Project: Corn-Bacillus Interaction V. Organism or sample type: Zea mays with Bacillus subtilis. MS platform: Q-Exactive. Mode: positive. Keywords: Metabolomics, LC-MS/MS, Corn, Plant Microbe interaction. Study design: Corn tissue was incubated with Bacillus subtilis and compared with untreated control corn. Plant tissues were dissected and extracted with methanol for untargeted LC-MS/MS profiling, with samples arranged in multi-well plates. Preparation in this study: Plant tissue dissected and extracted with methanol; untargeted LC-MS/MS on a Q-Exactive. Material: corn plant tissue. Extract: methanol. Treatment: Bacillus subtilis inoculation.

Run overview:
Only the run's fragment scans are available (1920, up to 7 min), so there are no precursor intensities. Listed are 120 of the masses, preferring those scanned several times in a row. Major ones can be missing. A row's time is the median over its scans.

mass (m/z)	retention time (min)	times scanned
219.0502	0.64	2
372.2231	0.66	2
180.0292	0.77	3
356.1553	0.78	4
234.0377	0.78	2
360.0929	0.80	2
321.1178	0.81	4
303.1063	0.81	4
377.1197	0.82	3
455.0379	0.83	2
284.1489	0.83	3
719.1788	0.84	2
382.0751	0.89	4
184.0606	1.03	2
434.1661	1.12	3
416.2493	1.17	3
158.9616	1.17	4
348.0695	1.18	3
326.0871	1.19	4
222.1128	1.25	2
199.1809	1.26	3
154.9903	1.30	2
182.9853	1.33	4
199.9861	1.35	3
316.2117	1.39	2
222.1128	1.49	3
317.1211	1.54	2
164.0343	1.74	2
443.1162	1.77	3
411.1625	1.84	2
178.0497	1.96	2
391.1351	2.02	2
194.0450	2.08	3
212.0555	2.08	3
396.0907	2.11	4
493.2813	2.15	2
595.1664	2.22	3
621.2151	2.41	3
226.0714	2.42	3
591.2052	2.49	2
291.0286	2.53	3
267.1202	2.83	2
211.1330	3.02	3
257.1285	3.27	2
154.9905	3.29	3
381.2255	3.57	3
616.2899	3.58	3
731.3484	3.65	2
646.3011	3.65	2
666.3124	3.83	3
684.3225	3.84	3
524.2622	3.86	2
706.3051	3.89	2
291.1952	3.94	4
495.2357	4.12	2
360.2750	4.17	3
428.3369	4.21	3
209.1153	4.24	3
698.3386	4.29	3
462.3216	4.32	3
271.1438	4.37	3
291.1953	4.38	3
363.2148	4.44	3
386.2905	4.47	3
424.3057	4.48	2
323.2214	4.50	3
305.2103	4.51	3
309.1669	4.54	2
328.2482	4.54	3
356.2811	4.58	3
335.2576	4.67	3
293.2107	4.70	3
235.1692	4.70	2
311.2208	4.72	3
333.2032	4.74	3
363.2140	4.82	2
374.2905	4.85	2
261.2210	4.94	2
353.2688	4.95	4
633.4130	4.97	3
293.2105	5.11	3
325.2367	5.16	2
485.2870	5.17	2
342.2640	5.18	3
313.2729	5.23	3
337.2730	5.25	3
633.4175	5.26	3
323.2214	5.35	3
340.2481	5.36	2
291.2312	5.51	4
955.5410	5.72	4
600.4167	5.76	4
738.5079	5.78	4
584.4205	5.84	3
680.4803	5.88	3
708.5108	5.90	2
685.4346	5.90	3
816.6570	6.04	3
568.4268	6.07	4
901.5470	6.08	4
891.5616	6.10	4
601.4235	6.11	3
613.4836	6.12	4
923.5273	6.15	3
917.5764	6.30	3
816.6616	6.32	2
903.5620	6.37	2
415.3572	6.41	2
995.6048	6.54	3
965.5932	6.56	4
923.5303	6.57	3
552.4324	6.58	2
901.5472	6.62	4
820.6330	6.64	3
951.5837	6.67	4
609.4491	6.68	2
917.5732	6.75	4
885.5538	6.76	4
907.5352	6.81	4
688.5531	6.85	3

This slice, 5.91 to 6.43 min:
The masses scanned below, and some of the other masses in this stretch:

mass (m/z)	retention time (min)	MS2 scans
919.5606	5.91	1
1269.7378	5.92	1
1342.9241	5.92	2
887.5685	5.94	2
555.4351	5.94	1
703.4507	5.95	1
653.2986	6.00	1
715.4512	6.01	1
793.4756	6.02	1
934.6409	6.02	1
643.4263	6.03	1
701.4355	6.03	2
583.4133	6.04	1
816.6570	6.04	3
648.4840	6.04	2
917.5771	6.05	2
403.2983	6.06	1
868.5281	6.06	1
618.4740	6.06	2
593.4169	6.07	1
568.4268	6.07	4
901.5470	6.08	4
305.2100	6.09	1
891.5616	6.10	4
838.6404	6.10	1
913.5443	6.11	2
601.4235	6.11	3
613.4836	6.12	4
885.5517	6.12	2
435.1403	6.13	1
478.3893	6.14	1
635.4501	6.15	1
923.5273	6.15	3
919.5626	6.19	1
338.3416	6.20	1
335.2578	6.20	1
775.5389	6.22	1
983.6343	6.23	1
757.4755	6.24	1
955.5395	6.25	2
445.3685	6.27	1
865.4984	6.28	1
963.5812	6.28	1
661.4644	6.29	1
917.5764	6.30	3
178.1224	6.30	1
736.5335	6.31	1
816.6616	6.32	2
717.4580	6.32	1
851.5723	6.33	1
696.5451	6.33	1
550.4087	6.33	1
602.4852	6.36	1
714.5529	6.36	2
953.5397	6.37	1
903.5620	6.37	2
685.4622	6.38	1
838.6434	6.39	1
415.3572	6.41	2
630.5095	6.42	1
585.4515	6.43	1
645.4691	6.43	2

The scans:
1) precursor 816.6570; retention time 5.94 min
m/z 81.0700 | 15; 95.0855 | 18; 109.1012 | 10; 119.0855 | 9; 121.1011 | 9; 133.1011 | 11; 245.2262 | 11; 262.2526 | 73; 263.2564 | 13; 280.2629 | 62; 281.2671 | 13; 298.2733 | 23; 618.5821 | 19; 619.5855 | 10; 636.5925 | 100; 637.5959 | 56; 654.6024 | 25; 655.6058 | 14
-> Ion C46H90NO10+, likely [M+H]+ of C46H89NO10; structure open. Confidence 0.85.
Annotated peaks: 655.6058 C44H79O3+; 654.6024 C40H80NO5+ (C6H10O5 lost); 637.5959 C44H77O2+; 636.5925 C40H78NO4+ (C6H12O6 lost); 618.5821 C40H76NO3+ (C6H14O7 lost); 298.2733 C18H36NO2+; 280.2629 C18H34NO+; 262.2526 C18H32N+; 245.2262 C18H29+; 133.1011 C10H13+; 119.0855 C9H11+; 109.1012 C8H13+; 95.0855 C7H11+; 81.0700 C6H9+

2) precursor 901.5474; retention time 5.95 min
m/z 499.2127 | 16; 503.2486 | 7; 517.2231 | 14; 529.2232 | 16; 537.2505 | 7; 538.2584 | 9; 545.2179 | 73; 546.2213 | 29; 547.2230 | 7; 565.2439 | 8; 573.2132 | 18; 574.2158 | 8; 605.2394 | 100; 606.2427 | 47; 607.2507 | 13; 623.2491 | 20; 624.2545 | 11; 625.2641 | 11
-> Ion C55H73N4O7+, likely [M+H]+ of C55H72N4O7; structure open. Confidence 0.79. Class: Tetrapyrroles and derivatives.
Annotated peaks: 625.2641 C35H37N4O7+; 624.2545 C35H36N4O7+•; 623.2491 C35H35N4O7+; 605.2394 C35H33N4O6+; 573.2132 C34H29N4O5+; 565.2439 C33H33N4O5+; 545.2179 C33H29N4O4+; 503.2486 C25H35N4O7+

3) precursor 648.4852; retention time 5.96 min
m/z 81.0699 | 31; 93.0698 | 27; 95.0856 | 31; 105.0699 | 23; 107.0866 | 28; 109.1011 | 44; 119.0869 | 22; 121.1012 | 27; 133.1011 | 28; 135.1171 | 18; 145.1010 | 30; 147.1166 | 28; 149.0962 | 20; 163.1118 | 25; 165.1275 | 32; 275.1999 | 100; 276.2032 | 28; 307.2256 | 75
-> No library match. No confident formula. By mass alone: 147.1166 C11H15+, 145.1010 C11H13+, 135.1171 C10H15+, 133.1011 C10H13+, 109.1011 C8H13+, 105.0699 C8H9+, 95.0856 C7H11+, 93.0698 C7H9+, 81.0699 C6H9+.

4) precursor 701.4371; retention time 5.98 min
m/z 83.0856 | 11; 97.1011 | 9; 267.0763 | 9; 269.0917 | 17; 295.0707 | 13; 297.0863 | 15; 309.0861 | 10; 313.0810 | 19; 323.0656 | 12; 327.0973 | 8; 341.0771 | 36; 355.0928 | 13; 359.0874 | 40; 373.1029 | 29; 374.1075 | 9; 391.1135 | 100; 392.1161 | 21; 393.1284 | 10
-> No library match. No confident formula. By mass alone: 97.1011 C7H13+, 83.0856 C6H11+.

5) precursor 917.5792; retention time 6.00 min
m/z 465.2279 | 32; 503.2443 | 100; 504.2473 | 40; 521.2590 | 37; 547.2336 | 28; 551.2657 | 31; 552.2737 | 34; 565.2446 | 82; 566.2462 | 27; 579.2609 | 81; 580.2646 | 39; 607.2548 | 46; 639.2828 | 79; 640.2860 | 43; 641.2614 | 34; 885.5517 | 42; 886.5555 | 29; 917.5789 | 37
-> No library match. No confident formula. Precursor loses CH4O to 885.5517.

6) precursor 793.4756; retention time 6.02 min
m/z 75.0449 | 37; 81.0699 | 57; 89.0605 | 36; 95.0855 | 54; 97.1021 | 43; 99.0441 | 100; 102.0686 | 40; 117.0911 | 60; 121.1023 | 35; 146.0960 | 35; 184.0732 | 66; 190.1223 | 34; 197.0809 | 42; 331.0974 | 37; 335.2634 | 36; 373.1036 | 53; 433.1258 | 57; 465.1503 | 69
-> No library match. No confident formula. By mass alone: 146.0960 C10H12N+, 97.1021 C7H13+, 95.0855 C7H11+, 89.0605 C4H9O2+, 81.0699 C6H9+, 75.0449 C3H7O2+. Possible markers: 89.0605 (polyethylene glycol unit).

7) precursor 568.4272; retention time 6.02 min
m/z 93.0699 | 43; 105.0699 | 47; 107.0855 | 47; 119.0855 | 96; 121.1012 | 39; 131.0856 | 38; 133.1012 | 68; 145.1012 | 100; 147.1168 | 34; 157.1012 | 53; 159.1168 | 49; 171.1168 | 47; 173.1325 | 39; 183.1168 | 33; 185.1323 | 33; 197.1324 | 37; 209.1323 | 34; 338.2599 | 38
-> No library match. Ranked ion formulas (unconfirmed): C36H59NO2P+ 0.08. By mass alone: 173.1325 C13H17+, 171.1168 C13H15+, 159.1168 C12H15+, 157.1012 C12H13+, 147.1168 C11H15+, 145.1012 C11H13+, 133.1012 C10H13+, 131.0856 C10H11+, 119.0855 C9H11+, 107.0855 C8H11+, 105.0699 C8H9+, 93.0699 C7H9+.

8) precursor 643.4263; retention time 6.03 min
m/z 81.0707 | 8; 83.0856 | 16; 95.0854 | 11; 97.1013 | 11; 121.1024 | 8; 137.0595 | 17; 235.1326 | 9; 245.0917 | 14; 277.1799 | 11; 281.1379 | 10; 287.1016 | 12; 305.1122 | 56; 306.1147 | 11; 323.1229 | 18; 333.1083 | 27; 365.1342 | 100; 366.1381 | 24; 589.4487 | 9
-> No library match. No confident formula. By mass alone: 97.1013 C7H13+, 95.0854 C7H11+, 83.0856 C6H11+, 81.0707 C6H9+.

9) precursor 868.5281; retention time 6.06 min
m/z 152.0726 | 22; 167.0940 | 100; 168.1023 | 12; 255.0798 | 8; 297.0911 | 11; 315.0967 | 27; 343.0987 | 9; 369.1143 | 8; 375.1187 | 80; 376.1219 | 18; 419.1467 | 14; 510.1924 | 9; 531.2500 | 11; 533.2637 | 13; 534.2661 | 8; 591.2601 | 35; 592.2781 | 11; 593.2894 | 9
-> Ion formula probably C55H70N3O6+. This ion alone may not settle the call. Confidence 0.61.
Annotated peaks: 593.2894 C38H41O6+; 592.2781 C36H38N3O5+; 591.2601 C37H37NO6+•; 534.2661 C35H36NO4+; 533.2637 C31H37N2O6+; 510.1924 C31H28NO6+; 419.1467 C25H23O6+; 315.0967 C16H15N2O5+; 297.0911 C21H13O2+; 255.0798 C19H11O+; 168.1023 C9H14NO2+; 167.0940 C9H13NO2+•

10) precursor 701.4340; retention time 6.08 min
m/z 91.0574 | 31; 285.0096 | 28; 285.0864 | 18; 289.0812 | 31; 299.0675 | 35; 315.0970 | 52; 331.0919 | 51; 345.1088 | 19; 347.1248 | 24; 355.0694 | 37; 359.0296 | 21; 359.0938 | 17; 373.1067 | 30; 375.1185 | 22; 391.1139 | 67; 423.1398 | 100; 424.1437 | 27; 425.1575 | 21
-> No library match. No confident formula.

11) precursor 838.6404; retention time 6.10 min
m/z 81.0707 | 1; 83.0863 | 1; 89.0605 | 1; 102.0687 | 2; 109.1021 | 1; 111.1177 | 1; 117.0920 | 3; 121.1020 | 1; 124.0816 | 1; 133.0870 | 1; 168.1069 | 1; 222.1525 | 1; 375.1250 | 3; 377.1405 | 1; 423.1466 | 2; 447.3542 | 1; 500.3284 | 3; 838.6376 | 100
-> Elutes with scan 1, and together they fit one molecule, C46H89NO10, as [M+H]+ there and [M+Na]+ here. Probably HexCer 40:1;O4, C46H89NO10, as [M+Na]+. This ion alone may not settle the call. Confidence 0.72.
Annotated peaks: 838.6376 C46H89NNaO10+ (precursor); 117.0920 C6H13O2+; 111.1177 C8H15+; 109.1021 C8H13+; 83.0863 C6H11+; 81.0707 C6H9+

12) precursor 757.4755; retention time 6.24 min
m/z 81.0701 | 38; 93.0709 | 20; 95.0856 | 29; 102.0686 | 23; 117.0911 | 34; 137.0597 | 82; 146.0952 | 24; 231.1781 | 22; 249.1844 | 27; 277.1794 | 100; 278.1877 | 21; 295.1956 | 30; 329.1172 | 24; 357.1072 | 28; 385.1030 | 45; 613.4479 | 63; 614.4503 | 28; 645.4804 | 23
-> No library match. No confident formula. By mass alone: 95.0856 C7H11+, 93.0709 C7H9+, 81.0701 C6H9+.

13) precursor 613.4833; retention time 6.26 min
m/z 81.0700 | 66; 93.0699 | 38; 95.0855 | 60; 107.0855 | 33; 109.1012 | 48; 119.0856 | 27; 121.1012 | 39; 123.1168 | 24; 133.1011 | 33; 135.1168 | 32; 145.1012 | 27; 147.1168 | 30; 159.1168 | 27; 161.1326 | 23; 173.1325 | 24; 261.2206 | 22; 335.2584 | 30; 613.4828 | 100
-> Ion C39H65O5+, likely [M+H]+ of C39H64O5; structure open. Confidence 0.95. Class: Glycerolipids.
Annotated peaks: 613.4828 C39H65O5+ (precursor); 335.2584 C21H35O3+; 261.2206 C18H29O+; 173.1325 C13H17+; 161.1326 C12H17+; 159.1168 C12H15+; 147.1168 C11H15+; 145.1012 C11H13+; 135.1168 C10H15+; 133.1011 C10H13+; 123.1168 C9H15+; 119.0856 C9H11+; 109.1012 C8H13+; 107.0855 C8H11+; 95.0855 C7H11+; 93.0699 C7H9+; 81.0700 C6H9+

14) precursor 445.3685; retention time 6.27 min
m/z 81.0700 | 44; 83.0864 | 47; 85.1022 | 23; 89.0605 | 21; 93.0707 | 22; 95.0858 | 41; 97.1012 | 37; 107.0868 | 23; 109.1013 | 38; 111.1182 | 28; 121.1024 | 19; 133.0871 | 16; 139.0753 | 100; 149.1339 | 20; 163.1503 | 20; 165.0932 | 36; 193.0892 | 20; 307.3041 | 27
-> Ion formula C29H49O3+; adduct and structure open. Confidence 0.98.
Ranked candidates for C29H48O3 [M+H]+: Cc1c(C)c2c(c(C=O)c1O)CCC(C)(CCCC(C)CCCC(C)CCCC(C)C)O2 (0.08); CC(=CCC1=C(C)C(=O)C2(C)OC2(C)C1=O)CCCC(C)CCCC(C)CCCC(C)C (0.04); other (0.88)
Annotated peaks: 139.0753 C8H11O2+; 109.1013 C8H13+; 97.1012 C7H13+; 95.0858 C7H11+; 93.0707 C7H9+; 85.1022 C6H13+; 83.0864 C6H11+; 81.0700 C6H9+

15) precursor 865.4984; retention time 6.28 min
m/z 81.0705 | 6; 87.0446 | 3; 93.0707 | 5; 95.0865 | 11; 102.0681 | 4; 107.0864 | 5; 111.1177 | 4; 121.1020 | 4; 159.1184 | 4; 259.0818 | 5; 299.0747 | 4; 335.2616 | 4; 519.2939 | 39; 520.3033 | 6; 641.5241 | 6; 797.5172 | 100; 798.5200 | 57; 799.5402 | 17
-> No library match. No confident formula. By mass alone: 107.0864 C8H11+, 95.0865 C7H11+, 81.0705 C6H9+.

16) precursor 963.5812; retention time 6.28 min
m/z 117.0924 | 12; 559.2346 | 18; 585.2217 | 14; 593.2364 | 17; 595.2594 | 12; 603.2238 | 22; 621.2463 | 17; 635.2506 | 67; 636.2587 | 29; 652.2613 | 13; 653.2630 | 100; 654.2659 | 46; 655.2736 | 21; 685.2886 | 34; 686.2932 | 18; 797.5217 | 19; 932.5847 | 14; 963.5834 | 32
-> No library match. No confident formula.

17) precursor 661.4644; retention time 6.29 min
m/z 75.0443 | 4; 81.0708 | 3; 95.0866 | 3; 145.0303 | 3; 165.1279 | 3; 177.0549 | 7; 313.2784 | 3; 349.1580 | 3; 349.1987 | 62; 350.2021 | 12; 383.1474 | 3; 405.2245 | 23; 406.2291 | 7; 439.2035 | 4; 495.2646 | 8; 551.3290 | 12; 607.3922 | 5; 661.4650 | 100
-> Ion formula probably C37H66NaO8+. Confidence 0.68.
Ranked candidates for C37H66O8 [M+Na]+: CCCCCCCCCCCCCCCC(=O)OCC(O)COC(=O)CC=CCC1C(O)CC(O)C1C=CC(O)CCCCC (0.24); CCCCCC(O)C=CC1C(O)CC(O)C1CC=CCC(=O)OCC(O)COC(=O)CCCCCCCCCCCCC(C)C (0.13); other (0.63)
Annotated peaks: 661.4650 C37H66NaO8+ (precursor); 405.2245 C21H34NaO6+; 177.0549 C10H9O3+; 165.1279 C11H17O+; 81.0708 C6H9+; 75.0443 C3H7O2+

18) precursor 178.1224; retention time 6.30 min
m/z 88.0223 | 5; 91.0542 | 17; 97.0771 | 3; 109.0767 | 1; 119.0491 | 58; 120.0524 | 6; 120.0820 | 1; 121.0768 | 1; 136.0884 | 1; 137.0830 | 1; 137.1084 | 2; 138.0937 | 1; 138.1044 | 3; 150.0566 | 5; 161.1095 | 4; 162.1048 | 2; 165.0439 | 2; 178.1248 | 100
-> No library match. Ranked ion formulas (unconfirmed): C11H16NO+ 0.68. The first would be C11H15NO as [M+H]+. Assuming C11H16NO+: fragment formulas: 119.0491 C8H7O+, 91.0542 C7H7+. Precursor loses C3H9N to 119.0491.

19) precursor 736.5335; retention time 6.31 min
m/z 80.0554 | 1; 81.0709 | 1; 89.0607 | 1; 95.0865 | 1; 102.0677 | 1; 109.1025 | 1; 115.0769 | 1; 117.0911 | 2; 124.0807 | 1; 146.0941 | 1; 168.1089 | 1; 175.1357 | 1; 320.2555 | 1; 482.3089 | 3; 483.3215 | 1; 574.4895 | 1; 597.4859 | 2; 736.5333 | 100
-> Ion C40H75NNaO9+, likely [M+Na]+ of C40H75NO9; structure open. Confidence 0.83. Class: Sphingolipids. This scan alone may not settle the call.
Annotated peaks: 736.5333 C40H75NNaO9+ (precursor); 483.3215 C26H45NO7+•; 320.2555 C18H35NNaO2+; 175.1357 C12H17N+•; 146.0941 C8H13NNa+; 117.0911 C6H13O2+; 95.0865 C7H11+; 81.0709 C6H9+

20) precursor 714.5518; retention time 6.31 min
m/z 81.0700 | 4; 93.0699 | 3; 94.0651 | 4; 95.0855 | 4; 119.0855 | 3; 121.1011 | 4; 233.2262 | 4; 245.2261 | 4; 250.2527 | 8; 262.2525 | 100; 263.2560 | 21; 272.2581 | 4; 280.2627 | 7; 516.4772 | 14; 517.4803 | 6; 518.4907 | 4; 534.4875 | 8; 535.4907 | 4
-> Comes out with scan 19, and together they fit one molecule, C40H75NO9, as [M+Na]+ there and [M+H]+ here. Tentatively the lipid HexCer 34:2;O3 (C40H75NO9, [M+H]+). Confidence 0.52.
Annotated peaks: 534.4875 C34H64NO3+ (C6H12O6 lost); 516.4772 C34H62NO2+ (C6H14O7 lost); 280.2627 C18H34NO+; 272.2581 C16H34NO2+; 262.2525 C18H32N+; 250.2527 C17H32N+; 245.2261 C18H29+; 94.0651 C6H8N+

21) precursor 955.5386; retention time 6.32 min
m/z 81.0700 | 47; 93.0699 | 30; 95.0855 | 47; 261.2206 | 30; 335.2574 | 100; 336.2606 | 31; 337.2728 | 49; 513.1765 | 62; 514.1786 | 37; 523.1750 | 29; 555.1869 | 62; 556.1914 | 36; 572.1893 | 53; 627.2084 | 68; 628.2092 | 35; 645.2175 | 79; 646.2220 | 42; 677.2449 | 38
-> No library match. No confident formula. By mass alone: 95.0855 C7H11+, 93.0699 C7H9+, 81.0700 C6H9+.

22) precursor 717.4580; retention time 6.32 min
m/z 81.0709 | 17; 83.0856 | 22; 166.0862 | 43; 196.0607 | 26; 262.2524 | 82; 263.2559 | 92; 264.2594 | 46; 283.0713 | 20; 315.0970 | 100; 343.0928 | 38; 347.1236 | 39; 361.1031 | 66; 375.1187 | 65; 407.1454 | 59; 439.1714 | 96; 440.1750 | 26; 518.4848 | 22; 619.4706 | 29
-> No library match. No confident formula. By mass alone: 83.0856 C6H11+, 81.0709 C6H9+.

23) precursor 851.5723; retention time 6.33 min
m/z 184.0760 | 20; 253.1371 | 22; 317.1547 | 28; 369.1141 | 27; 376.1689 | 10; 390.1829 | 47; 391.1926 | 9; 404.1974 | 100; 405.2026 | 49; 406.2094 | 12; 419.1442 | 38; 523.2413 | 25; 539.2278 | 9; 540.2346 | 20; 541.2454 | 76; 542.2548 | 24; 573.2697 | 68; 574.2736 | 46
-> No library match. No confident formula.

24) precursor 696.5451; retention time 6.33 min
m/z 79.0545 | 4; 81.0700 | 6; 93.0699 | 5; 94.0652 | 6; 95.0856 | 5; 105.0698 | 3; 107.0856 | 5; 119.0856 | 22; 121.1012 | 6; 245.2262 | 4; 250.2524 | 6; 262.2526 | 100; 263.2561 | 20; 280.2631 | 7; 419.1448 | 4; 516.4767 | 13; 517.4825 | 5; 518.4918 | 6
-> Elutes with scan 20, and the two masses fit one molecule, C40H75NO9, as [M+H]+ there and [M+H-H2O]+ here. Without that clue: Tentatively the lipid HexCer 34:3;O2 (C40H73NO8, [M+H]+). Confidence 0.54.
Annotated peaks: 518.4918 C34H64NO2+ (C6H10O6 lost); 516.4767 C34H62NO2+ (C6H12O6 lost); 280.2631 C18H34NO+; 262.2526 C18H32N+; 250.2524 C17H32N+; 119.0856 C9H11+; 107.0856 C8H11+; 95.0856 C7H11+; 94.0652 C6H8N+; 93.0699 C7H9+; 81.0700 C6H9+

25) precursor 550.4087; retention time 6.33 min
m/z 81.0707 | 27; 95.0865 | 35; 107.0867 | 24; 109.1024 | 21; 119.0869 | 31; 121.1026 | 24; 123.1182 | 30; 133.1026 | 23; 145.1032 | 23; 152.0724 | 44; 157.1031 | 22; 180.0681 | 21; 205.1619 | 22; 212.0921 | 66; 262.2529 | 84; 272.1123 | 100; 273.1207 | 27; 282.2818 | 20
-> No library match. No confident formula. By mass alone: 95.0865 C7H11+, 81.0707 C6H9+.

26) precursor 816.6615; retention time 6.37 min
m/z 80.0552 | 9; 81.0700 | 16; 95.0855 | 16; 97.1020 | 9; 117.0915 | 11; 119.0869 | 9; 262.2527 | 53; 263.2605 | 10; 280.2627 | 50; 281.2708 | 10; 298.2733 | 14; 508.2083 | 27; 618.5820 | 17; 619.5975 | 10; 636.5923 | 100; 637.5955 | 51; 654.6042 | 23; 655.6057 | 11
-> Ion C46H90NO10+, likely [M+H]+ of C46H89NO10; structure open. Confidence 0.82.
Annotated peaks: 654.6042 C40H80NO5+ (C6H10O5 lost); 637.5955 C44H77O2+; 636.5923 C40H78NO4+ (C6H12O6 lost); 618.5820 C40H76NO3+ (C6H14O7 lost); 298.2733 C18H36NO2+; 280.2627 C18H34NO+; 262.2527 C18H32N+; 117.0915 C6H13O2+; 97.1020 C7H13+; 95.0855 C7H11+; 81.0700 C6H9+

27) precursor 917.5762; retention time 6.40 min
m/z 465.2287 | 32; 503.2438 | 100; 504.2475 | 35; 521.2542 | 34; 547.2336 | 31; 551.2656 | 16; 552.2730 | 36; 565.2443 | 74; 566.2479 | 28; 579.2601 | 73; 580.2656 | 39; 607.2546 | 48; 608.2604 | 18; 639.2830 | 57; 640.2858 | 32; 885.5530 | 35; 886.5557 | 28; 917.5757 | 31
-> Ion formula probably C56H77N4O7+. Confidence 0.54.
Ranked candidates for C56H76N4O7 [M+H]+: C=Cc1c(C)c2cc3nc(c4c5nc(cc6[nH]c(cc1[nH]2)c(C)c6CC)C(C)=C5C(=O)OC4(OC)C(=O)OC)C(CCC(=O)OCC=C(C)CCCC(C)CCCC(C)CCCC(C)C)C3C (0.26); C=Cc1c2[nH]c(c1C)C=C1N=C(C(=C(O)C(=O)OC)C3=NC(=CC4=NC(=C2)C(C)=C4CC)C(C)=C3C(=O)OC)C(CCC(=O)OCC=C(C)CCCC(C)CCCC(C)CCCC(C)C)C1C (0.04); other (0.70)
Annotated peaks: 917.5757 C56H77N4O7+ (precursor); 886.5557 C55H74N4O6+•; 885.5530 C55H73N4O6+ (CH4O lost); 640.2858 C36H40N4O7+•; 639.2830 C36H39N4O7+; 607.2546 C35H35N4O6+; 580.2656 C36H38NO6+; 579.2601 C34H35N4O5+; 565.2443 C33H33N4O5+; 551.2656 C33H35N4O4+; 547.2336 C33H31N4O4+

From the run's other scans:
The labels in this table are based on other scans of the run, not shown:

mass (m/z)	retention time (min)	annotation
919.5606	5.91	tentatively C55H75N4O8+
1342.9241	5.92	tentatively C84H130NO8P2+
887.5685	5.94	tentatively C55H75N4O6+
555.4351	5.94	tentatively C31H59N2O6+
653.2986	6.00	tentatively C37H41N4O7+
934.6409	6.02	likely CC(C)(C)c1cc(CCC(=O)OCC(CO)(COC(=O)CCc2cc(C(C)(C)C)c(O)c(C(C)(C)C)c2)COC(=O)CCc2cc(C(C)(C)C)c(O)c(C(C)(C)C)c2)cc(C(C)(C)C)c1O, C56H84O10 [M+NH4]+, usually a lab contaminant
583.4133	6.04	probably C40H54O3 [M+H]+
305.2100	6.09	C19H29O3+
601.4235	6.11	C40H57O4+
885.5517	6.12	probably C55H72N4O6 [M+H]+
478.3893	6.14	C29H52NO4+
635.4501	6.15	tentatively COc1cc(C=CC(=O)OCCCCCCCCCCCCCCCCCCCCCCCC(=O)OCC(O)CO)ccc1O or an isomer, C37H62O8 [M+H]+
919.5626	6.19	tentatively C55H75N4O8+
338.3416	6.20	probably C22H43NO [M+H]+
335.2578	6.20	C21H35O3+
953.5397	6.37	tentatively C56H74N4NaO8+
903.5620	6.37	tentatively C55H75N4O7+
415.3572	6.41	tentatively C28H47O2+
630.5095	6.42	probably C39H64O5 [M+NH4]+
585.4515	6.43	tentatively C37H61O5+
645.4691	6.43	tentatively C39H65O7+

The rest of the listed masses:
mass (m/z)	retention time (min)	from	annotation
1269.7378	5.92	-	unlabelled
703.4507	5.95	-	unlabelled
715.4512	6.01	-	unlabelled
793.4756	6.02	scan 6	unlabelled
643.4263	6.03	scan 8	unlabelled
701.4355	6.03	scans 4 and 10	unlabelled
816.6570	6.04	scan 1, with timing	probably [M+H]+ of the molecule that gives 838.6404 (likely HexCer 40:1;O4)
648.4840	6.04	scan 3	unlabelled
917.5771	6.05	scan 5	unlabelled
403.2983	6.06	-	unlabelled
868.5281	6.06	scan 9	tentatively C55H70N3O6+
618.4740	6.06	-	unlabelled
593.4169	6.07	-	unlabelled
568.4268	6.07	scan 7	unlabelled
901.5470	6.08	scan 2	probably C55H72N4O7 [M+H]+
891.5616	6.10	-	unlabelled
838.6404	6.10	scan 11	likely HexCer 40:1;O4, C46H89NO10 [M+Na]+
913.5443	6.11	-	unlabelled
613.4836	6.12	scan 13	probably C39H64O5 [M+H]+
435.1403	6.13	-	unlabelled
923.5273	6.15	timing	probably [M+Na]+ of the molecule that gives 901.5470 (C55H72N4O7)
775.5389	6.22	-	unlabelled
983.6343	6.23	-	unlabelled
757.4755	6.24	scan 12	unlabelled
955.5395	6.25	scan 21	unlabelled
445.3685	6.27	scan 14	C29H49O3+
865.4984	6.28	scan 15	unlabelled
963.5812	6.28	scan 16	unlabelled
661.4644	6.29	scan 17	tentatively C37H66NaO8+
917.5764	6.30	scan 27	tentatively C56H77N4O7+
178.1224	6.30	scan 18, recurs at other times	unlabelled (perhaps background, or a peak's tail)
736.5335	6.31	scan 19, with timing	probably [M+Na]+ of the molecule that gives 714.5529 (tentatively HexCer 34:2;O3)
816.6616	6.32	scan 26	probably C46H89NO10 [M+H]+
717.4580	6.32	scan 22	unlabelled
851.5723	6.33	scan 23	unlabelled
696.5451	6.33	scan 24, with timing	tentatively HexCer 34:3;O2, C40H73NO8 [M+H]+, though it may just be [M+H-H2O]+ of the molecule that gives 714.5529 (tentatively HexCer 34:2;O3)
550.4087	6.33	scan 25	unlabelled
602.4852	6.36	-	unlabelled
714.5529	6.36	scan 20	tentatively HexCer 34:2;O3, C40H75NO9 [M+H]+
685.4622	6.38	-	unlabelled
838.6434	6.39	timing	probably [M+Na]+ of the molecule that gives 816.6616 (C46H89NO10)

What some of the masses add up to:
- At 6.08 min, 2 masses probably come from one molecule, C55H72N4O7: 901.5470 [M+H]+ and 923.5273 [M+Na]+.
- At 6.10 min, 2 masses probably come from one molecule, likely HexCer 40:1;O4 (C46H89NO10): 838.6404 [M+Na]+ and 816.6570 [M+H]+.
- At 6.32 min, 2 masses probably come from one molecule, C46H89NO10: 816.6616 [M+H]+ and 838.6434 [M+Na]+.
- At 6.36 min, 2 masses probably come from one molecule, tentatively HexCer 34:2;O3 (C40H75NO9): 714.5529 [M+H]+ and 736.5335 [M+Na]+.